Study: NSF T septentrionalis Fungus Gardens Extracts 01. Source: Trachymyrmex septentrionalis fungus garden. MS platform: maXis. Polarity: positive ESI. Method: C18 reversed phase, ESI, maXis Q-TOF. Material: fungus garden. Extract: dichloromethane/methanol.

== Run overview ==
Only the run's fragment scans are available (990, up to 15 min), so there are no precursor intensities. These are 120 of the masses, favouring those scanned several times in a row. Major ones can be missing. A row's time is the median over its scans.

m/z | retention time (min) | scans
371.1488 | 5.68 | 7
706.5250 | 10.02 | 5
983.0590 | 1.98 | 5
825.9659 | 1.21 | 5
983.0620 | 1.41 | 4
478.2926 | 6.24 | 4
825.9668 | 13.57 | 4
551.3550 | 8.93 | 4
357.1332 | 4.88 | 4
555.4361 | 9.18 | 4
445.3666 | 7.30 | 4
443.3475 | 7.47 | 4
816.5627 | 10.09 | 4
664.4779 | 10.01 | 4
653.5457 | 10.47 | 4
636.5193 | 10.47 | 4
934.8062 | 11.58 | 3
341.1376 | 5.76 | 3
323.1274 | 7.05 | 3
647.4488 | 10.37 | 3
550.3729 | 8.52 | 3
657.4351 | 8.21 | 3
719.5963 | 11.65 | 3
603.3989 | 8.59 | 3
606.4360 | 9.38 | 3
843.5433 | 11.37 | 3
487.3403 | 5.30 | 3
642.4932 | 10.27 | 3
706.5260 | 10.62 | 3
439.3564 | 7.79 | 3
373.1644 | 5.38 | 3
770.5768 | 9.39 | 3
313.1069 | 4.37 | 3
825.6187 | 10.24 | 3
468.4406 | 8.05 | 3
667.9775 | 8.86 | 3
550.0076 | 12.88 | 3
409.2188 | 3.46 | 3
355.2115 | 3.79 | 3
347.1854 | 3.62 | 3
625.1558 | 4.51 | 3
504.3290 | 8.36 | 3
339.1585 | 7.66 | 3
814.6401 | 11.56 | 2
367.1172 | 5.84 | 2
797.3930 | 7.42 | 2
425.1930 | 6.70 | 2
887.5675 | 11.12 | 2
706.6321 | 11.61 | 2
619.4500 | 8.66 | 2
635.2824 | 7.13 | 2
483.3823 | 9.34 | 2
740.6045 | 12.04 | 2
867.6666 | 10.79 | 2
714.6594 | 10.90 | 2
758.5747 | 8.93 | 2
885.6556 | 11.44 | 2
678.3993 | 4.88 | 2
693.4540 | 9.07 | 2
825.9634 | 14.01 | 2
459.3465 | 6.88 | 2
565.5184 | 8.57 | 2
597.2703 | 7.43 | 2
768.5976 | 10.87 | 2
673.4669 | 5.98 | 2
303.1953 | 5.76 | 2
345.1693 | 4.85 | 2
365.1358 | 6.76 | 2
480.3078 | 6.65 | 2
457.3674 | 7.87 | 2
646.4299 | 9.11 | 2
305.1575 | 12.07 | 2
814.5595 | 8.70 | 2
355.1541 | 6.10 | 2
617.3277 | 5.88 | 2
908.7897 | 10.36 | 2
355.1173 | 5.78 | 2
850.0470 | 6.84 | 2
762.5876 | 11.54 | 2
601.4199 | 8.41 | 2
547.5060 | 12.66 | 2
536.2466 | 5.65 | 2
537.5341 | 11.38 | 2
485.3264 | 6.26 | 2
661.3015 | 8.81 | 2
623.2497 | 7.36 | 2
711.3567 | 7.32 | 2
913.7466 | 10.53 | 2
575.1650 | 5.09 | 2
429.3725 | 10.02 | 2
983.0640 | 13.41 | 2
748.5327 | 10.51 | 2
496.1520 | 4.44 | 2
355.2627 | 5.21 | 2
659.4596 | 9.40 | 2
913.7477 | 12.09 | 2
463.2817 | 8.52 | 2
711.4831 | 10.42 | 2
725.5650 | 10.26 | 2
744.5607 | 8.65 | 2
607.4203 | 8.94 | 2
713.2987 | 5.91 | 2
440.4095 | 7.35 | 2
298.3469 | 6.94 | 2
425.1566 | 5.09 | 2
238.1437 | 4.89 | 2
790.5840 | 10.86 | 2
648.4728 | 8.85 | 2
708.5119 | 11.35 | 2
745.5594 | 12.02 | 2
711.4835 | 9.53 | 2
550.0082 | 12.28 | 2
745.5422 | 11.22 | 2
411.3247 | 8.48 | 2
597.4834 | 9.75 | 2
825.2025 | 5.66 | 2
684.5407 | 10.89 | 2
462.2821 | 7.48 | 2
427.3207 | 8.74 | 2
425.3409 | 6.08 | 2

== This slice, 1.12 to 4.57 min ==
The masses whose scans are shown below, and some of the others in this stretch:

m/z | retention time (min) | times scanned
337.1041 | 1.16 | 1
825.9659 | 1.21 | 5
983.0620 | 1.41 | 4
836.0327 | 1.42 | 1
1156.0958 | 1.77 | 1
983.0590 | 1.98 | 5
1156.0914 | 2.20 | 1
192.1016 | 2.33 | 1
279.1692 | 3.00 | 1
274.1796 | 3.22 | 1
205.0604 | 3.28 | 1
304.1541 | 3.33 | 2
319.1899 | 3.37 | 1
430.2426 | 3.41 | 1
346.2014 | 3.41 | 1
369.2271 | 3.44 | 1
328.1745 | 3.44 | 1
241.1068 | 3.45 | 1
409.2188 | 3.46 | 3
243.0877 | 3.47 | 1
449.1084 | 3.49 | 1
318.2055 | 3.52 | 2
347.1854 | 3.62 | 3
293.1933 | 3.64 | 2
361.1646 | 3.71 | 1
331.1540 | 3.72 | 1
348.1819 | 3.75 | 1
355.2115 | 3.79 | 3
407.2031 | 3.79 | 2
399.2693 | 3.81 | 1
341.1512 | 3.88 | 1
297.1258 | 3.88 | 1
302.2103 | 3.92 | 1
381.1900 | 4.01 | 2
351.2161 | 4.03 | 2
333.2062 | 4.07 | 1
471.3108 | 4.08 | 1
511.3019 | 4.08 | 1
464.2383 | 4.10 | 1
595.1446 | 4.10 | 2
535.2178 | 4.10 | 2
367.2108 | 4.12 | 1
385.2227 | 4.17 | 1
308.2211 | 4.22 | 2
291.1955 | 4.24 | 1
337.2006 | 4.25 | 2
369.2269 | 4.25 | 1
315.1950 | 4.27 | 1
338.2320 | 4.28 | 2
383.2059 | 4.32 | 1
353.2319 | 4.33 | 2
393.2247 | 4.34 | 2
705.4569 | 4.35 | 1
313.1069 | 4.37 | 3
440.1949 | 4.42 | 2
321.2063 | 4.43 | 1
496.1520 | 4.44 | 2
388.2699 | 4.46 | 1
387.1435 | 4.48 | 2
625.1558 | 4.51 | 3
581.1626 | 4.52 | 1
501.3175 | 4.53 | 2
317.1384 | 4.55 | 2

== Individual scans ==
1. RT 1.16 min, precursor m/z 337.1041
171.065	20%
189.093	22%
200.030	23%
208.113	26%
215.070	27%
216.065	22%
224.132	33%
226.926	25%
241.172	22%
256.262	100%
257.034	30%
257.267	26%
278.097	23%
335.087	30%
Ion formula probably C18H18NaO5+. Much of the strong signal is not assigned to this ion.

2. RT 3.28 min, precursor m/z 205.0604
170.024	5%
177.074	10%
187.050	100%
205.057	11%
Ion C10H9N2O3+, likely [M+H]+ of C10H8N2O3; structure open.
Peaks:
187.050 = C10H7N2O2+

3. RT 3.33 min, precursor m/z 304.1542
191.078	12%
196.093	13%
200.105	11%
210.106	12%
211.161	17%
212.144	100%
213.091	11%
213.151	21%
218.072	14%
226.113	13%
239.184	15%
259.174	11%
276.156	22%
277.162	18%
Ion formula C17H22NO4+; adduct and structure open.

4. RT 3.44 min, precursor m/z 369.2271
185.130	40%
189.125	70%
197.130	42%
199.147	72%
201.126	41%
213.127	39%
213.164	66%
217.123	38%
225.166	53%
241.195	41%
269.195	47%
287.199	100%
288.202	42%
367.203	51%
Ion C20H33O6+, likely [M+H]+ of C20H32O6; structure open. Much of the strong signal is not assigned to this ion.

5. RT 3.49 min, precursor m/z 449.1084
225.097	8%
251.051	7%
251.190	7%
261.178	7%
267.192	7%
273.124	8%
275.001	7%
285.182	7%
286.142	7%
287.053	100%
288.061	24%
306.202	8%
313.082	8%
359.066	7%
Ion formula C21H21O11+; adduct and structure open.

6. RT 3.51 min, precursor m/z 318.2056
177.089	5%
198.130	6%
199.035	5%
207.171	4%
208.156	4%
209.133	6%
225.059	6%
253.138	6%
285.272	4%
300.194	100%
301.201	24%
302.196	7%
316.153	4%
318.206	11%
Ion formula probably C19H28NO3+.
Peaks:
209.133 = C16H17+
300.194 = C19H26NO2+
318.206 = C19H28NO3+ (precursor)

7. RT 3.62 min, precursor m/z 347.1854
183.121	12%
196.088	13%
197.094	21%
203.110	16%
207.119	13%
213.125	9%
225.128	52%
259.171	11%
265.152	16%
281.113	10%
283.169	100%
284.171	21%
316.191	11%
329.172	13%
Ion C20H27O5+, likely [M+H]+ of C20H26O5; structure open.
Peaks:
196.088 = C14H12O+•
225.128 = C16H17O+
283.169 = C19H23O2+

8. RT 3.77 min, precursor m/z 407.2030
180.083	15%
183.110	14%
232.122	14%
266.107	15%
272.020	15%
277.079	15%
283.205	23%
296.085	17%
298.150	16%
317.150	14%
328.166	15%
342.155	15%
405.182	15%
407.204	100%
Ion formula probably C20H32NaO7+. This ion alone may not settle the call. Much of the strong signal is not assigned to this ion.

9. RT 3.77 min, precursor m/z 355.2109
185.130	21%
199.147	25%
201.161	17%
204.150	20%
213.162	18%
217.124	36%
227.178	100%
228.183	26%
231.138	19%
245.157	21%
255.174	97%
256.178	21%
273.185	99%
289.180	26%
Ion C19H31O6+, likely [M+H]+ of C19H30O6; structure open.

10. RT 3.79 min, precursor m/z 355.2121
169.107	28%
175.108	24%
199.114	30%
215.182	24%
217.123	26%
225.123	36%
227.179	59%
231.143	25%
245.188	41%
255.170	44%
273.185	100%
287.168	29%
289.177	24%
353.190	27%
Ion formula probably C19H31O6+. This scan alone may not settle the call. Much of the strong signal is not assigned to this ion.

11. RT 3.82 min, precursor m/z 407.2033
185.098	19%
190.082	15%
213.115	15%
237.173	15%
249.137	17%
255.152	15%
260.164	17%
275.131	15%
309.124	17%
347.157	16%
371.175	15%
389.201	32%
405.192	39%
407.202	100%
Ion formula probably C20H32NaO7+. This ion alone may not settle the call.

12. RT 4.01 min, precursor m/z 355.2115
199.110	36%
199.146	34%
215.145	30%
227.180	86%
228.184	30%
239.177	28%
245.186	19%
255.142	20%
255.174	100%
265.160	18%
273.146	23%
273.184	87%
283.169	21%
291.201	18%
Ion formula probably C19H31O6+.

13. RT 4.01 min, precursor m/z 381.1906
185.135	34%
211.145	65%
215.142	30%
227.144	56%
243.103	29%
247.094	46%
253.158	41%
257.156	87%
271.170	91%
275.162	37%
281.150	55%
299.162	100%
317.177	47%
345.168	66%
Ion C20H29O7+, likely [M+H]+ of C20H28O7; structure open.

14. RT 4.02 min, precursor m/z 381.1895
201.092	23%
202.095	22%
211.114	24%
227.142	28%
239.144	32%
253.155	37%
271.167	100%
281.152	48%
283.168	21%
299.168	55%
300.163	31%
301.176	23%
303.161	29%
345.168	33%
Ion formula probably C20H29O7+. This scan alone may not settle the call.

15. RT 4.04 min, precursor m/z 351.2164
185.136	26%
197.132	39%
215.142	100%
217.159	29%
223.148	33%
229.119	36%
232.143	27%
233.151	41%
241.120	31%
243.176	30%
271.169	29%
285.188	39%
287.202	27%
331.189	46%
Ion formula C20H31O5+; adduct and structure open. Much of the strong signal is not assigned to this ion.

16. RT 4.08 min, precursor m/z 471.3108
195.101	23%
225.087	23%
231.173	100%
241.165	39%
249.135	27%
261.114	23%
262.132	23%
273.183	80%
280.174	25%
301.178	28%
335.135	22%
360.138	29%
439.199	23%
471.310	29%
Ion formula probably C29H43O5+. This scan alone may not settle the call. Much of the strong signal is not assigned to this ion.

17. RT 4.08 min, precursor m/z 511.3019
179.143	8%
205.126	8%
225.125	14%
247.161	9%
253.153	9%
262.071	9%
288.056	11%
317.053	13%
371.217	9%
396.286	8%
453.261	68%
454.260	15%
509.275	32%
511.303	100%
Ion formula probably C29H44NaO6+.

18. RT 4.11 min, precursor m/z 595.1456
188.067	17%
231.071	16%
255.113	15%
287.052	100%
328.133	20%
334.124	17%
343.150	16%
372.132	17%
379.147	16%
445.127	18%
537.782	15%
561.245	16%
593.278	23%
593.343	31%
Ion formula C30H27O13+; adduct and structure open. This scan alone may not settle the call.

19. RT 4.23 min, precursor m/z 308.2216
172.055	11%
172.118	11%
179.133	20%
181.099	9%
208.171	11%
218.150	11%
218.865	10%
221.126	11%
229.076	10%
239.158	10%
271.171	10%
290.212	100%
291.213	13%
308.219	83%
Ranked ion formulas (unconfirmed): C18H30NO3+, score 0.66. If right, neutral C18H29NO3, [M+H]+.

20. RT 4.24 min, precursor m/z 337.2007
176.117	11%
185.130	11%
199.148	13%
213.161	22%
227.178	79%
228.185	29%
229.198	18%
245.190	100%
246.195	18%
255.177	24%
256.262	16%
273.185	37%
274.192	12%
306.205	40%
Ion formula probably C19H29O5+.

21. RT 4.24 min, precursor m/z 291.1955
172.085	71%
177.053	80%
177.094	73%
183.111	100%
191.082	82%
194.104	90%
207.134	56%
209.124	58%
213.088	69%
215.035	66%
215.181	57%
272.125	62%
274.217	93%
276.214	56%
Ion formula C18H27O3+; adduct and structure open. This ion alone may not settle the call. Much of the strong signal is not assigned to this ion.

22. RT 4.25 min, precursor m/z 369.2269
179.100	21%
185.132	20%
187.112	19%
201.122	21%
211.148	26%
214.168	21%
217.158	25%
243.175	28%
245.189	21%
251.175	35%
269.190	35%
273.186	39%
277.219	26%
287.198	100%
Ion C20H33O6+, likely [M+H]+ of C20H32O6; structure open.

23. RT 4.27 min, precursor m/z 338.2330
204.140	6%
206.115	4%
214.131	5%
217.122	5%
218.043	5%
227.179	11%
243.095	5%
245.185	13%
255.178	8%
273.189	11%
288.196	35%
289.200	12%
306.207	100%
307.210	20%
Ion formula probably C19H32NO4+.
Peaks:
227.179 = C17H23+
288.196 = C18H26NO2+
306.207 = C18H28NO3+

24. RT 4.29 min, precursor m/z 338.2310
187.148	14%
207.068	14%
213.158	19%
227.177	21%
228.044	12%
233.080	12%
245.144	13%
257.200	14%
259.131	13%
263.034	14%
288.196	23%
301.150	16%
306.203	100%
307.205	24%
Ion formula probably C19H32NO4+. This scan alone may not settle the call. Much of the strong signal is not assigned to this ion.

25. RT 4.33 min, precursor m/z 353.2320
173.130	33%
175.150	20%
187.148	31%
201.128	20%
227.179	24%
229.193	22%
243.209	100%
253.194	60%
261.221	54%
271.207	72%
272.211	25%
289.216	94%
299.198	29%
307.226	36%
Ion formula probably C20H33O5+. This scan alone may not settle the call.
Peaks:
187.148 = C14H19+
227.179 = C17H23+
243.209 = C18H27+
253.194 = C19H25+
261.221 = C18H29O+
289.216 = C19H29O2+
307.226 = C19H31O3+

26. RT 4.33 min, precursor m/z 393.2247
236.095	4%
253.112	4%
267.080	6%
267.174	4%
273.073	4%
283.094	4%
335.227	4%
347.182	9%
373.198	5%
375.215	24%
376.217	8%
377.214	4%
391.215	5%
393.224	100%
Ion formula probably C20H34NaO6+.

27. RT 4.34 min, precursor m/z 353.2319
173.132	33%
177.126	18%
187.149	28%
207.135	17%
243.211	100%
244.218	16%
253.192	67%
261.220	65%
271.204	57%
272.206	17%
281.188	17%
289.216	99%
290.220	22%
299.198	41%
Ion C20H33O5+, likely [M+H]+ of C20H32O5; structure open.
Peaks:
173.132 = C13H17+
187.149 = C14H19+
243.211 = C18H27+
261.220 = C18H29O+
281.188 = C20H25O+
289.216 = C19H29O2+

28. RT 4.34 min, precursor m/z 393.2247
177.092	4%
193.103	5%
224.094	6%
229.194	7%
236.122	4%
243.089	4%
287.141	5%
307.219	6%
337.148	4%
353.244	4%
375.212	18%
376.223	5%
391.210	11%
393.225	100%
Tentatively 6-keto-PGF1a, CCCCCC(O)C=CC1C(O)CC(O)C1CC(=O)CCCCC(=O)O (C20H34O6, [M+Na]+).

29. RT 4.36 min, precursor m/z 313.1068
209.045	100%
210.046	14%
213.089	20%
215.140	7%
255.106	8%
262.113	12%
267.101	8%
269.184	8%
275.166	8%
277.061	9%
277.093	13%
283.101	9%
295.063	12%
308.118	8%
Ion formula C18H17O5+; adduct and structure open.
Peaks:
209.045 = C10H9O5+
267.101 = C17H15O3+

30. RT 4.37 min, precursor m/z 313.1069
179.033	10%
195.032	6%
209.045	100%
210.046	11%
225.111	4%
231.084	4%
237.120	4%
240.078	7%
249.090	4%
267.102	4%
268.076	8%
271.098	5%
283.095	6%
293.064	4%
Ion C18H17O5+, likely [M+H]+ of C18H16O5; structure open.
Peaks:
179.033 = C9H7O4+
209.045 = C10H9O5+
249.090 = C17H13O2+
267.102 = C17H15O3+
283.095 = C17H15O4+

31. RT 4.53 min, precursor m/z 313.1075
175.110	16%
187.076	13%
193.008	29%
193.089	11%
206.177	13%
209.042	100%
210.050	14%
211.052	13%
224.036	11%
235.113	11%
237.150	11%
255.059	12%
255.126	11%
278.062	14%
Ion formula C18H17O5+; adduct and structure open. This scan alone may not settle the call. Much of the strong signal is not assigned to this ion.

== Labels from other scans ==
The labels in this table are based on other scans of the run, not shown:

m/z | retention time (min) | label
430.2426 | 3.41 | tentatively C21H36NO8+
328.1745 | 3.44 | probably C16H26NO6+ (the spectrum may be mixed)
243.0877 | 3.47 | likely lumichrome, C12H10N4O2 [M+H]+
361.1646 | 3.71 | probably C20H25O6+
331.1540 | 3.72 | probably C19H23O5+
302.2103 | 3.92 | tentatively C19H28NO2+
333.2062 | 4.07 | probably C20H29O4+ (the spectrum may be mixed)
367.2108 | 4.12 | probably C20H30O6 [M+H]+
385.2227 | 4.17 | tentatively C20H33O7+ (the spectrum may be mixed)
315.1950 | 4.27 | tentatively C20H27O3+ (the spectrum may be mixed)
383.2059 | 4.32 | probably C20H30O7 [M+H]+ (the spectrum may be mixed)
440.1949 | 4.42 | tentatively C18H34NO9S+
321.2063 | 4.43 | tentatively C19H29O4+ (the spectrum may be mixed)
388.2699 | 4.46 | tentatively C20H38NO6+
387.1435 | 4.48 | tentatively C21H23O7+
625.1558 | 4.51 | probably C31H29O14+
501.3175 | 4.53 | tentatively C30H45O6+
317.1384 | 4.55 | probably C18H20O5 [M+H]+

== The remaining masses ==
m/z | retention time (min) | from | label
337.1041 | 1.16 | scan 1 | tentatively C18H18NaO5+ (the spectrum may be mixed)
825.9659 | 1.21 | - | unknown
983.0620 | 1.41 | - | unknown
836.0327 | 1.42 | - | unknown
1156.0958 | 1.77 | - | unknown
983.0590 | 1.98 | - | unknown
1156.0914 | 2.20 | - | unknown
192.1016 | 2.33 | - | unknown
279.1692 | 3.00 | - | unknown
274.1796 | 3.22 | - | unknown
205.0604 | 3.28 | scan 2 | probably C10H8N2O3 [M+H]+
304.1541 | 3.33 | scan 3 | probably C17H22NO4+
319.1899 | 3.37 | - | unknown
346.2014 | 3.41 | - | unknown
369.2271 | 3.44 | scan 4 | probably C20H32O6 [M+H]+ (the spectrum may be mixed)
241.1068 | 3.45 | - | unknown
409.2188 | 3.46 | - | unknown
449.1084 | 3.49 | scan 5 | probably C21H21O11+
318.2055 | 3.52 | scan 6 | tentatively C19H28NO3+
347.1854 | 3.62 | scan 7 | probably C20H26O5 [M+H]+
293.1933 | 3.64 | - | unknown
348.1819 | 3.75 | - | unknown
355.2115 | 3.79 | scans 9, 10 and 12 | probably C19H30O6 [M+H]+
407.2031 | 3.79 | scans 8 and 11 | tentatively C20H32NaO7+ (the spectrum may be mixed)
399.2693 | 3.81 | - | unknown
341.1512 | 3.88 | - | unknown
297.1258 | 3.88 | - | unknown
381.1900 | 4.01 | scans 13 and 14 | probably C20H28O7 [M+H]+
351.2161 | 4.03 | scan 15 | probably C20H31O5+ (the spectrum may be mixed)
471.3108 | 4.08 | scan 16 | tentatively C29H43O5+ (the spectrum may be mixed)
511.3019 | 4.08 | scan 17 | tentatively C29H44NaO6+
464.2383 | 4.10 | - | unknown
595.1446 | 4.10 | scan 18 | probably C30H27O13+
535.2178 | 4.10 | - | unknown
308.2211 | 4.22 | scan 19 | unknown
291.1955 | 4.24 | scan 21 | probably C18H27O3+ (the spectrum may be mixed)
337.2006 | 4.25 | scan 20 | tentatively C19H29O5+
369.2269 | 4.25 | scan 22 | probably C20H32O6 [M+H]+
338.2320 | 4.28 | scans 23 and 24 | tentatively C19H32NO4+
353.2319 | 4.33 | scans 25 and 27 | probably C20H32O5 [M+H]+
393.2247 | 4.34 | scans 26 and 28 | tentatively 6-keto-PGF1a, C20H34O6 [M+Na]+
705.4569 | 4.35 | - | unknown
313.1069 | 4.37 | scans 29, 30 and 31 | probably C18H16O5 [M+H]+
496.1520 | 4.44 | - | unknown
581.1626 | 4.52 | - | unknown